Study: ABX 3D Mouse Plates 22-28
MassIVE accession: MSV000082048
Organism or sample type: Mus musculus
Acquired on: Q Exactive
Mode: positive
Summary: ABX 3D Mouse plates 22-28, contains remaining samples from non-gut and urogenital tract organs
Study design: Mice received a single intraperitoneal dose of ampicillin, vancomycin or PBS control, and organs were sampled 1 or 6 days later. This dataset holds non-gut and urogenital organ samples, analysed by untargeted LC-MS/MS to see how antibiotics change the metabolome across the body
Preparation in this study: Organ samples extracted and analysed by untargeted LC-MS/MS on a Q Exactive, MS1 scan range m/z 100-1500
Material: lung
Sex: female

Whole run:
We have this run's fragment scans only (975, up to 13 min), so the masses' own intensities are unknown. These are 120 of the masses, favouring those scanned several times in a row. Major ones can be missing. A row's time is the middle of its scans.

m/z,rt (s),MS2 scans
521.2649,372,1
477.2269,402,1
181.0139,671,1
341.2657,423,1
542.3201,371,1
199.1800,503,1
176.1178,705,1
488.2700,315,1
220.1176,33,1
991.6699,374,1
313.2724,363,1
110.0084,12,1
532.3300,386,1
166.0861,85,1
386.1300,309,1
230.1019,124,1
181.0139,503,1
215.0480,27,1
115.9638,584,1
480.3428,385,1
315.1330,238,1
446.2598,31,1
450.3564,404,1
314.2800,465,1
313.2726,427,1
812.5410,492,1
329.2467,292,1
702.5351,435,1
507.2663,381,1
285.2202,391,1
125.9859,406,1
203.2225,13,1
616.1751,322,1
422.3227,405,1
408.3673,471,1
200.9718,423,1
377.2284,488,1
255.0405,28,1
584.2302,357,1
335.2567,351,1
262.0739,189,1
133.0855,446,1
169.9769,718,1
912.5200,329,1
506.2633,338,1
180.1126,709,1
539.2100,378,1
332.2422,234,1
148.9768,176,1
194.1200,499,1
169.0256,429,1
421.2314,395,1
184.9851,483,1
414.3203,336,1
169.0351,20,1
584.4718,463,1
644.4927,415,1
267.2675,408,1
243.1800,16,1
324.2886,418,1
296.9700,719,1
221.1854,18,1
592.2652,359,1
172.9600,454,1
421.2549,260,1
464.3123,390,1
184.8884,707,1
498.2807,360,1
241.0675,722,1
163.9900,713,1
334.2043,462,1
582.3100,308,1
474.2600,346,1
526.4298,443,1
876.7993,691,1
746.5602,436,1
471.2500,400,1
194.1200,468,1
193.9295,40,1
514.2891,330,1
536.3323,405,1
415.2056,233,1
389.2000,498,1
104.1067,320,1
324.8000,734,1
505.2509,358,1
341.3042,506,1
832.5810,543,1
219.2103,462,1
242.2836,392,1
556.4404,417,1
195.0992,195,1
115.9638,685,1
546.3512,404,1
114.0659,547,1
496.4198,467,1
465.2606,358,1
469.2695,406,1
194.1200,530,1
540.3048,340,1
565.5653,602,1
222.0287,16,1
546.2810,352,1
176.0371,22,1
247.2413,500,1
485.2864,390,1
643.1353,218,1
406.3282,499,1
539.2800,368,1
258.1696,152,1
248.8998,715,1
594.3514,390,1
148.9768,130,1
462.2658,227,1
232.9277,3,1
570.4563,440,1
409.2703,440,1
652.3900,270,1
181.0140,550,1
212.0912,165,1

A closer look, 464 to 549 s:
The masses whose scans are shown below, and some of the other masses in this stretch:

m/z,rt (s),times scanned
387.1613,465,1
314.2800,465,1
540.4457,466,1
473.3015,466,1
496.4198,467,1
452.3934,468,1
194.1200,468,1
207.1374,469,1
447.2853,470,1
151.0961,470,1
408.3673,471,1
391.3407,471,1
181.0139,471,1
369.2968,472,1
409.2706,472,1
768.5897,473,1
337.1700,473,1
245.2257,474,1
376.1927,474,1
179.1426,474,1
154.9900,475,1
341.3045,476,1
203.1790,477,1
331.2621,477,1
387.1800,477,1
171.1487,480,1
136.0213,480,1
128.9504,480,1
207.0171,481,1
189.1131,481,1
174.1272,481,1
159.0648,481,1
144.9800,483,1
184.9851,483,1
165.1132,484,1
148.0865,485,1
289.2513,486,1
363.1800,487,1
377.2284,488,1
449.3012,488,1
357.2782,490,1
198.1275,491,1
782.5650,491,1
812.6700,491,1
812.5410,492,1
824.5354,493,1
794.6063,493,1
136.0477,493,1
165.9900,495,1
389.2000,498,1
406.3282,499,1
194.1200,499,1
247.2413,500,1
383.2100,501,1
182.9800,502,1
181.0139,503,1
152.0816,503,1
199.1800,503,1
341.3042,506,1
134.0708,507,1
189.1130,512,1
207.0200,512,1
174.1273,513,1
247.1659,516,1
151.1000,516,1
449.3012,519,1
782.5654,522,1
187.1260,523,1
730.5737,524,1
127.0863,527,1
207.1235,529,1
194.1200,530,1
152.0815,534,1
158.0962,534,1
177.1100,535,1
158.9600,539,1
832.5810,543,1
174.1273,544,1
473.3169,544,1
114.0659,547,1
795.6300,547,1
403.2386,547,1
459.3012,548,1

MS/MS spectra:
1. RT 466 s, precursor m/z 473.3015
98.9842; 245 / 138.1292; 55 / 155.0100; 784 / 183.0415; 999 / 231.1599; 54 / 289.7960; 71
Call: Ranked ion formulas (unconfirmed): C25H46O6P+ 0.63. Top candidate: [M+H]+ of C25H45O6P. Under C25H46O6P+: assigned product ions: 183.0415 C5H12O5P+, 155.0100 C3H8O5P+, 98.9842 H4O4P+.

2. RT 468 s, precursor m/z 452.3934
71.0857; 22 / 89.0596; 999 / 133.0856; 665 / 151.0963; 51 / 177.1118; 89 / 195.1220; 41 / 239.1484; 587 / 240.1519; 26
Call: Likely CCCCCCCCCCCCCCOCCOCCOCCOCCOCCO or a close isomer (C24H50O6, [M+NH4]+). Likely class: Organooxygen compounds.
Fragment ions:
  239.1484: C10H23O6+
  195.1220: C8H19O5+
  151.0963: C6H15O4+

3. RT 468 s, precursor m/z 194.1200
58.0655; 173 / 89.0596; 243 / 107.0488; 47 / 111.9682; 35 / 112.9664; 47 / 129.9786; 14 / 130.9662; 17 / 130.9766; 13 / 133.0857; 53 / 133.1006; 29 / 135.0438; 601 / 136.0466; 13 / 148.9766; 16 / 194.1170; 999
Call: C11H16NO2+; most likely C11H15NO2 as [M+H]+. No structure assigned.
Chance of each structure for C11H15NO2 [M+H]+:
  Butyl 4-aminobenzoate, CCCCOC(=O)c1ccc(N)cc1, p=0.20
  pentyl pyridine-4-carboxylate, CCCCCOC(=O)c1ccncc1, p=0.04
  none of these, p=0.76
Fragment ions:
  194.1170: C11H16NO2+ (precursor)
  135.0438: C8H7O2+ (C3H9N lost)
  133.1006: C10H13+ (CH3NO2 lost)
  107.0488: C7H7O+ (C4H9NO lost)
  58.0655: C3H8N+

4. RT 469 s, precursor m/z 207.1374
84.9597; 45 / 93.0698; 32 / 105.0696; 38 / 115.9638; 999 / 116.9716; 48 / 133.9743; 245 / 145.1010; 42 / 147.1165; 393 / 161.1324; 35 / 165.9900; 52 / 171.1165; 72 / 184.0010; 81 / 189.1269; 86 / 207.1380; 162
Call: Ion formula probably C13H19O2+. Much of the strong signal is not assigned to this ion.

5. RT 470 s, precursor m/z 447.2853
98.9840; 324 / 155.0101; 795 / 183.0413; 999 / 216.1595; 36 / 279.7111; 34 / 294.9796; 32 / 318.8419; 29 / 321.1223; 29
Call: Ranked ion formulas (unconfirmed): C23H44O6P+ 0.39.

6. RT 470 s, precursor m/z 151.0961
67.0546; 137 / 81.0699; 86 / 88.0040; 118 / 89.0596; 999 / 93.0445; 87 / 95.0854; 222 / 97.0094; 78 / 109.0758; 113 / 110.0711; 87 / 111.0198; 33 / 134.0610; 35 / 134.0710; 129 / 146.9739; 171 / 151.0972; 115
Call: Likely Triethylene glycol, OCCOCCOCCO (C6H14O4, [M+H]+). Likely class: Organooxygen compounds.
Chance of each structure for C6H14O4 [M+H]+:
  Triethylene glycol, OCCOCCOCCO, p=0.81
  none of these, p=0.19
Fragment ions:
  151.0972: C6H15O4+ (precursor)
  89.0596: C4H9O2+ from *CCOCCO
  67.0546: C5H7+

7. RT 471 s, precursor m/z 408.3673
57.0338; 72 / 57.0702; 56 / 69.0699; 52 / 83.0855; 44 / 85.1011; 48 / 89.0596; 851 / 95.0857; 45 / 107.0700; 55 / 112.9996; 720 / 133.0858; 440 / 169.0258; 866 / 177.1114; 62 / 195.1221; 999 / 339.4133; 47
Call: Ion formula probably C22H50NO5+.
Chance of each structure for C22H46O5 [M+NH4]+:
  2-[2-[2-(2-tetradecoxyethoxy)ethoxy]ethoxy]ethanol, CCCCCCCCCCCCCCOCCOCCOCCOCCO, p=0.28
  CCCCCCCCCCCCC(C)OCCOCCOCCOCCO (in silico), p=0.03
  none of these, p=0.69
Fragment ions:
  195.1221: C8H19O5+
  107.0700: C4H11O3+
  95.0857: C7H11+
  85.1011: C6H13+
  83.0855: C6H11+
  69.0699: C5H9+
  57.0702: C4H9+
  57.0338: C3H5O+

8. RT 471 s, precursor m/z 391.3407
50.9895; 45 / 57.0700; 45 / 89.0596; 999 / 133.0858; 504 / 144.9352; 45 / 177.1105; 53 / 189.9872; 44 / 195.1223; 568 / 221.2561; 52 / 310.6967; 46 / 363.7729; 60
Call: Likely 2-[2-[2-(2-tetradecoxyethoxy)ethoxy]ethoxy]ethanol, CCCCCCCCCCCCCCOCCOCCOCCOCCO or a close isomer (C22H46O5, [M+H]+).
Fragment ions:
  195.1223: C8H19O5+
  57.0700: C4H9+

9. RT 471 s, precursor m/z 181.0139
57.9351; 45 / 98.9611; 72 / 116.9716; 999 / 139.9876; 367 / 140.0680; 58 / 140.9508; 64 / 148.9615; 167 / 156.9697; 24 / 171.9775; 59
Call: Reads as inorganic or metal-containing ion.

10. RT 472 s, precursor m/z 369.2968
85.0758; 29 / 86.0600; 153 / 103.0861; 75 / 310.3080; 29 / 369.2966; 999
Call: Ion formula C20H42NaO4+; adduct and structure open. This ion alone may not settle the call.

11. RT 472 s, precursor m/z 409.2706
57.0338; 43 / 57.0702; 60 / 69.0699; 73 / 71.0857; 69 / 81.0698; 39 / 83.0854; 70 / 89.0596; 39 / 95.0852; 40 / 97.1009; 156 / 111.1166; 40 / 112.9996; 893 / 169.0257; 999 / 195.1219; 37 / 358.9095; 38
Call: C20H42O6P+; most likely C20H41O6P as [M+H]+. No structure assigned.
Chance of each structure for C20H41O6P [M+H]+:
  CCCCCCCCCCCCCCCC1OCC(COP(=O)(O)OC)O1 (in silico), p=0.19
  none of these, p=0.81
Fragment ions:
  169.0257: C4H10O5P+
  112.9996: CH6O4P+
  97.1009: C7H13+
  95.0852: C7H11+
  83.0854: C6H11+
  71.0857: C5H11+
  69.0699: C5H9+
  57.0702: C4H9+
  57.0338: C3H5O+

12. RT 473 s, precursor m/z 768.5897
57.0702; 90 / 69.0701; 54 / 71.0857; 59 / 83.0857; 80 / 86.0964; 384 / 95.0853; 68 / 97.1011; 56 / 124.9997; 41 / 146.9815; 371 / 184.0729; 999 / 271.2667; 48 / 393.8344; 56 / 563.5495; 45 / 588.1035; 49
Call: Ion formula probably C44H83NO7P+.
Fragment ions:
  184.0729: C5H15NO4P+
  124.9997: C2H6O4P+
  97.1011: C7H13+
  95.0853: C7H11+
  86.0964: C5H12N+
  83.0857: C6H11+
  71.0857: C5H11+
  69.0701: C5H9+
  57.0702: C4H9+

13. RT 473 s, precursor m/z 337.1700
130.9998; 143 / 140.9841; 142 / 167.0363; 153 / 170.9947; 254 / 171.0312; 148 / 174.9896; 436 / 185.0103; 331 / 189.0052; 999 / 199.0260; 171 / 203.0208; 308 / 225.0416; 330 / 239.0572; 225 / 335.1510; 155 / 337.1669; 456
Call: Reads as nickel adduct ion (NiC15H35O2S+).

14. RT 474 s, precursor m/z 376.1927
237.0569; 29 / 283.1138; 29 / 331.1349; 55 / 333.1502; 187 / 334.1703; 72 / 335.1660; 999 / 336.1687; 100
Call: Ranked ion formulas (unconfirmed): C21H30NO3S+ 0.82. Top candidate: [M+H]+ of C21H29NO3S. Under C21H30NO3S+: assigned ions: 335.1660 C19H27O3S+, 333.1502 C19H25O3S+, 331.1349 C19H23O3S+.

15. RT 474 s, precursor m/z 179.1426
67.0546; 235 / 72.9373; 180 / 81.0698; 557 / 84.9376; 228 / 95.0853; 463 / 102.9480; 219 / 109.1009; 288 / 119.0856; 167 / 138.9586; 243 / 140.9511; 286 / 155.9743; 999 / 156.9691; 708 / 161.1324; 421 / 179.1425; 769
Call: C12H19O+; most likely C12H18O as [M+H]+. No structure assigned.

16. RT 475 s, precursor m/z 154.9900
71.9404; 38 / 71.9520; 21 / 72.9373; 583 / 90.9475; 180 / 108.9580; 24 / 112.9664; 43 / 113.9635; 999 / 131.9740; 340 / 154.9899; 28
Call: Reads as inorganic or metal-containing ion.

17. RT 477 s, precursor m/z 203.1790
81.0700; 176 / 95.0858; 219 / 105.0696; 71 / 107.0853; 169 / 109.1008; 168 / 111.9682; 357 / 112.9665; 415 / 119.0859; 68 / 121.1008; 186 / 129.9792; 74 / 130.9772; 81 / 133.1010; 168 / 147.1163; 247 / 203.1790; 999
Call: Ion formula C15H23+; adduct and structure open.
Fragment ions:
  203.1790: C15H23+ (precursor)
  147.1163: C11H15+ (C4H8 lost)
  133.1010: C10H13+ (C5H10 lost)
  121.1008: C9H13+ (C6H10 lost)
  119.0859: C9H11+ (C6H12 lost)
  109.1008: C8H13+ (C7H10 lost)
  107.0853: C8H11+ (C7H12 lost)
  105.0696: C8H9+ (C7H14 lost)
  95.0858: C7H11+
  81.0700: C6H9+

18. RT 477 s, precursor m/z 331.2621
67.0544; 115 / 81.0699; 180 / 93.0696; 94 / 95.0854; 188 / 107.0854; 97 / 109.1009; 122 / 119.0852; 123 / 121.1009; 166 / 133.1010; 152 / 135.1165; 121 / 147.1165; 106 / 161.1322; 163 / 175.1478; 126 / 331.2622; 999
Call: A weak lead: FA 22:4;O, C22H36O3, [M+H-H2O]+.
Fragment ions:
  331.2622: C22H35O2+ (precursor)
  175.1478: C13H19+
  161.1322: C12H17+
  147.1165: C11H15+
  135.1165: C10H15+
  133.1010: C10H13+
  121.1009: C9H13+
  119.0852: C9H11+
  109.1009: C8H13+
  107.0854: C8H11+
  95.0854: C7H11+
  93.0696: C7H9+
  81.0699: C6H9+
  67.0544: C5H7+

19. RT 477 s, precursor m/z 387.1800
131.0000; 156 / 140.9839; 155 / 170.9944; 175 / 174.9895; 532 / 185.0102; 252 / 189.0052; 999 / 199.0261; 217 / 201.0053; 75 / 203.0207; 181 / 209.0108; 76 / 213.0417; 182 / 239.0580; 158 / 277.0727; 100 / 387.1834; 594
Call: Reads as metal adduct ion.

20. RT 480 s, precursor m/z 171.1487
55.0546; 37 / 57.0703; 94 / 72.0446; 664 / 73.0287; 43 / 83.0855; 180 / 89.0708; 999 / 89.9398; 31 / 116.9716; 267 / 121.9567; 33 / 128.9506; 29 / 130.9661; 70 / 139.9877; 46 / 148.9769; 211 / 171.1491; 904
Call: Tentatively 3-Cyclohexyl-1,1-dimethylurea, CN(C)C(=O)NC1CCCCC1 (C9H18N2O, [M+H]+).
Chance of each structure for C9H18N2O [M+H]+:
  3-Cyclohexyl-1,1-dimethylurea, CN(C)C(=O)NC1CCCCC1, p=0.58
  none of these, p=0.42
Fragment ions:
  171.1491: C9H19N2O+ (precursor)
  89.0708: C3H9N2O+ (C6H10 lost)
  83.0855: C6H11+ (C3H8N2O lost)
  72.0446: C3H6NO+ (C6H13N lost)
  57.0703: C4H9+

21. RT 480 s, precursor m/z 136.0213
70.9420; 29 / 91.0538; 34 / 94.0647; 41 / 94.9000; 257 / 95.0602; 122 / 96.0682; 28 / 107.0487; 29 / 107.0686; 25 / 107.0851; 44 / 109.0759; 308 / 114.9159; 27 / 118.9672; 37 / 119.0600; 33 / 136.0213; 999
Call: Unknown.

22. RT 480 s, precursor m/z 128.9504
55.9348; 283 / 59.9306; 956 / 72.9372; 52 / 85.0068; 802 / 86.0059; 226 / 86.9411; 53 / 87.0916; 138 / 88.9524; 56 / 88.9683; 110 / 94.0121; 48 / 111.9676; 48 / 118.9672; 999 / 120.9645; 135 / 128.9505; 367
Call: Reads as inorganic or metal-containing ion.

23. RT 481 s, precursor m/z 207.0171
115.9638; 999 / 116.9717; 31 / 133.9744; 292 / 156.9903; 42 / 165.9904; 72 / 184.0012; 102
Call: Reads as inorganic or metal-containing ion. This scan alone may not settle the call.

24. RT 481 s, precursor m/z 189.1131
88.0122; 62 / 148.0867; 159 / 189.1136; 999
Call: Ion formula C10H13N4+; adduct and structure open. This scan alone may not settle the call.
Fragment ions:
  189.1136: C10H13N4+ (precursor)
  148.0867: C8H10N3+ (C2H3N lost)

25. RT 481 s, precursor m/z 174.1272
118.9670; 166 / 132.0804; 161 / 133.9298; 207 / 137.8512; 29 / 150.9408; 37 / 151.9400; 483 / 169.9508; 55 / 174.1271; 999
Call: Ion formula probably C12H16N+. This scan alone may not settle the call.

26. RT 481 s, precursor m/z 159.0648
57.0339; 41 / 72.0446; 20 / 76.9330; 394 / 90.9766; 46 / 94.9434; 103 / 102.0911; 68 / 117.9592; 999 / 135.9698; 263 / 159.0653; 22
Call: Reads as inorganic or metal-containing ion.

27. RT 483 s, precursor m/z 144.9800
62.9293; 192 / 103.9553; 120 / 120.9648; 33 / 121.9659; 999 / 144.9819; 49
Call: Reads as inorganic or metal-containing ion. This scan alone may not settle the call.

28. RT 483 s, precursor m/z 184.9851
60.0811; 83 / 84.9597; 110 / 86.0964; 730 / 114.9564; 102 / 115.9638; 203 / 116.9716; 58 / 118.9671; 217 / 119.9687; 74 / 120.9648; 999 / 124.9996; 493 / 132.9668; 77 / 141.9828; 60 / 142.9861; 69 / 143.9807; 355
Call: Reads as inorganic or metal-containing ion.

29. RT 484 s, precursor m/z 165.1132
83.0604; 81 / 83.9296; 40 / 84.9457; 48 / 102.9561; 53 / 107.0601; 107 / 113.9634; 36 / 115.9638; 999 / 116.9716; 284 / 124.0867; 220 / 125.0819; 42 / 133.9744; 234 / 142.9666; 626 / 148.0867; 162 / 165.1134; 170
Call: Ion formula C8H13N4+; adduct and structure open. This scan alone may not settle the call. Much of the strong signal is not assigned to this ion.

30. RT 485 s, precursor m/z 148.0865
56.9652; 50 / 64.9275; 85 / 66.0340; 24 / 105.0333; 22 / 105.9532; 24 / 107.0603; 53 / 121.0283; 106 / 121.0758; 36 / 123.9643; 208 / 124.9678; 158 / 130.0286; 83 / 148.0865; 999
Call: Ion formula probably C8H10N3+.

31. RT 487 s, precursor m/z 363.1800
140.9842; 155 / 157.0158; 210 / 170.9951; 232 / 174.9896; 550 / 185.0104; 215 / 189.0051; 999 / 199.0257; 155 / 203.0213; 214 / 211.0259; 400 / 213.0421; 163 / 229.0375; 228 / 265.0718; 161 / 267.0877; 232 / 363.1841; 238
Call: Reads as metal adduct ion.

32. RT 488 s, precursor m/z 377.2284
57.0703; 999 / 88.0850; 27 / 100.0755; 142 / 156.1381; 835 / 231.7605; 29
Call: Low-mass fragments fit 156.1381 C9H18NO+, 100.0755 C5H10NO+, 57.0703 C4H9+.

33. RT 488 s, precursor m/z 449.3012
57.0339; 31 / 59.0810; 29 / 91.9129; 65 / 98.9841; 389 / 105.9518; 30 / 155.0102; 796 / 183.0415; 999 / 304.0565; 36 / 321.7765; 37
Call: Ranked ion formulas (unconfirmed): C23H46O6P+ 0.67; C28H42NaO3+ 0.08. Top candidate: [M+H]+ of C23H45O6P. Under C23H46O6P+: fragment formulas: 183.0415 C5H12O5P+, 155.0102 C3H8O5P+, 98.9841 H4O4P+.

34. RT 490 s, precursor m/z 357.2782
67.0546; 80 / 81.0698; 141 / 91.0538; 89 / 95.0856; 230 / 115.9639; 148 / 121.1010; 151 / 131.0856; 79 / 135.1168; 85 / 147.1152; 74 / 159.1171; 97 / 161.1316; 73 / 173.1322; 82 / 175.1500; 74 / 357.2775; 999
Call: Ion formula probably C24H37O2+.
Fragment ions:
  357.2775: C24H37O2+ (precursor)
  173.1322: C13H17+
  161.1316: C12H17+
  159.1171: C12H15+
  135.1168: C10H15+
  131.0856: C10H11+
  121.1010: C9H13+
  95.0856: C7H11+
  91.0538: C7H7+
  81.0698: C6H9+
  67.0546: C5H7+

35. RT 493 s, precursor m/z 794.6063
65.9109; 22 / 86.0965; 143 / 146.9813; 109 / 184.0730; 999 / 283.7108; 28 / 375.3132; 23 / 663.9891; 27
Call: C46H85NO7P+; most likely C46H84NO7P as [M+H]+. No structure assigned.
Fragment ions:
  184.0730: C5H15NO4P+
  86.0965: C5H12N+

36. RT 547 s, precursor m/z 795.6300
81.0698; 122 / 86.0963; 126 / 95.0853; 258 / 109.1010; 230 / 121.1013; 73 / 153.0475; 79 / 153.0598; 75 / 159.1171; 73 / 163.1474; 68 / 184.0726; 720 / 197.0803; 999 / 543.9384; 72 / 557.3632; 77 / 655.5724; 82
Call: Low-mass fragments fit 163.1474 C12H19+, 159.1171 C12H15+, 121.1013 C9H13+, 109.1010 C8H13+, 95.0853 C7H11+, 86.0963 C5H12N+, 81.0698 C6H9+.

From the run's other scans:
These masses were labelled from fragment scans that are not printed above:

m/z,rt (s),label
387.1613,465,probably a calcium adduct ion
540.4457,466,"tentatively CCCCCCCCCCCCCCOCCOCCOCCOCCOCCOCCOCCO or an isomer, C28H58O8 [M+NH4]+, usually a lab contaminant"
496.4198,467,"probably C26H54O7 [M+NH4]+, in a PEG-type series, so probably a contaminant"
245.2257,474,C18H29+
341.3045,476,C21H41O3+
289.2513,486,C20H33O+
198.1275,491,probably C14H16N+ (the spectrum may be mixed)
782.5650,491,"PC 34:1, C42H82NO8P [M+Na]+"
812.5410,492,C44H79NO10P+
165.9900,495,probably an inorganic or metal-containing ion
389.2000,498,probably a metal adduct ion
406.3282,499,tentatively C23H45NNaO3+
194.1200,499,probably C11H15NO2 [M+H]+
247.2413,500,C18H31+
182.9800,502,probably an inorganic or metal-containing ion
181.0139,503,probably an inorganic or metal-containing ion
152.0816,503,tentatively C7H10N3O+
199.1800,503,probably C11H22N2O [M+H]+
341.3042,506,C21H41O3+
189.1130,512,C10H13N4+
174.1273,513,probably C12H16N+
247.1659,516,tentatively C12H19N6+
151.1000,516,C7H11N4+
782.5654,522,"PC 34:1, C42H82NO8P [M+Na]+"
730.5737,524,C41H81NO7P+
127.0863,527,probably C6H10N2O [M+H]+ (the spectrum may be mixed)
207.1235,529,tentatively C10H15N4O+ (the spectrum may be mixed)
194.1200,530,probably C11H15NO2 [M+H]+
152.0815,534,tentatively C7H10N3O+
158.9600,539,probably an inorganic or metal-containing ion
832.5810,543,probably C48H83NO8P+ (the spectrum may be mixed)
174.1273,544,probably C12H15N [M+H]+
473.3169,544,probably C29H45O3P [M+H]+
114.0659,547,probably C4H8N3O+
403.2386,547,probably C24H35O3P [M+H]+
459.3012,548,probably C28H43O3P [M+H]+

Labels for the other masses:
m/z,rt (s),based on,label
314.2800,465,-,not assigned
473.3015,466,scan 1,not assigned
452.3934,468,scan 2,"likely CCCCCCCCCCCCCCOCCOCCOCCOCCOCCO or an isomer, C24H50O6 [M+NH4]+, usually a lab contaminant"
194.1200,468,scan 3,probably C11H15NO2 [M+H]+
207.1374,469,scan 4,tentatively C13H19O2+ (the spectrum may be mixed)
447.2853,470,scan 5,not assigned
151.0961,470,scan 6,"likely Triethylene glycol, C6H14O4 [M+H]+, usually a lab contaminant"
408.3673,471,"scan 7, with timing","probably [M+NH4]+ of the molecule that gives 391.3407 (C22H46O5), usually a lab contaminant"
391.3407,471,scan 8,"likely 2-[2-[2-(2-tetradecoxyethoxy)ethoxy]ethoxy]ethanol or an isomer, C22H46O5 [M+H]+, usually a lab contaminant"
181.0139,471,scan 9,probably an inorganic or metal-containing ion
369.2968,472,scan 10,probably C20H42NaO4+
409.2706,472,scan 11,probably C20H41O6P [M+H]+
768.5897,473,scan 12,tentatively C44H83NO7P+
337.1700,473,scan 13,probably a nickel adduct ion
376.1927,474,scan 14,not assigned
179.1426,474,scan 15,probably C12H18O [M+H]+
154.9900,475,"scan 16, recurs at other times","probably an inorganic or metal-containing ion (perhaps background, or a peak's tail)"
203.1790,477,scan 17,C15H23+
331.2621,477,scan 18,"tentatively FA 22:4;O, C22H36O3 [M+H-H2O]+"
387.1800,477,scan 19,probably a metal adduct ion
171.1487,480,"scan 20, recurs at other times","tentatively 3-Cyclohexyl-1,1-dimethylurea, C9H18N2O [M+H]+ (perhaps background, or a peak's tail)"
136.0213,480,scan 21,not assigned
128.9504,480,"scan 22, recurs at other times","probably an inorganic or metal-containing ion (perhaps background, or a peak's tail)"
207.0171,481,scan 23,probably an inorganic or metal-containing ion
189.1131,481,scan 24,probably C10H13N4+
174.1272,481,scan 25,tentatively C12H16N+
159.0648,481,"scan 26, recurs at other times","probably an inorganic or metal-containing ion (perhaps background, or a peak's tail)"
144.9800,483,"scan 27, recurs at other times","probably an inorganic or metal-containing ion (perhaps background, or a peak's tail)"
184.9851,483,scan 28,probably an inorganic or metal-containing ion
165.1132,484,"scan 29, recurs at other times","probably C8H13N4+ (the spectrum may be mixed) (perhaps background, or a peak's tail)"
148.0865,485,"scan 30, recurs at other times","tentatively C8H10N3+ (perhaps background, or a peak's tail)"
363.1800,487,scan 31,probably a metal adduct ion
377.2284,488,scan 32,not assigned
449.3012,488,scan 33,not assigned
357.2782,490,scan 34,tentatively C24H37O2+
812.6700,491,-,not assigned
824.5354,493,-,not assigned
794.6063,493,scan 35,probably C46H84NO7P [M+H]+
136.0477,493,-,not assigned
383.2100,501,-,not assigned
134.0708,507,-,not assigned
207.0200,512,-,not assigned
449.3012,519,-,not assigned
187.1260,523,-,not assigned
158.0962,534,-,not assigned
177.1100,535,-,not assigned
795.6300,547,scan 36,not assigned

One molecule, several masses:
- At 471 s, 2 masses probably come from one molecule, likely 2-[2-[2-(2-tetradecoxyethoxy)ethoxy]ethoxy]ethanol or an isomer (C22H46O5), usually a lab contaminant: 391.3407 [M+H]+ and 408.3673 [M+NH4]+.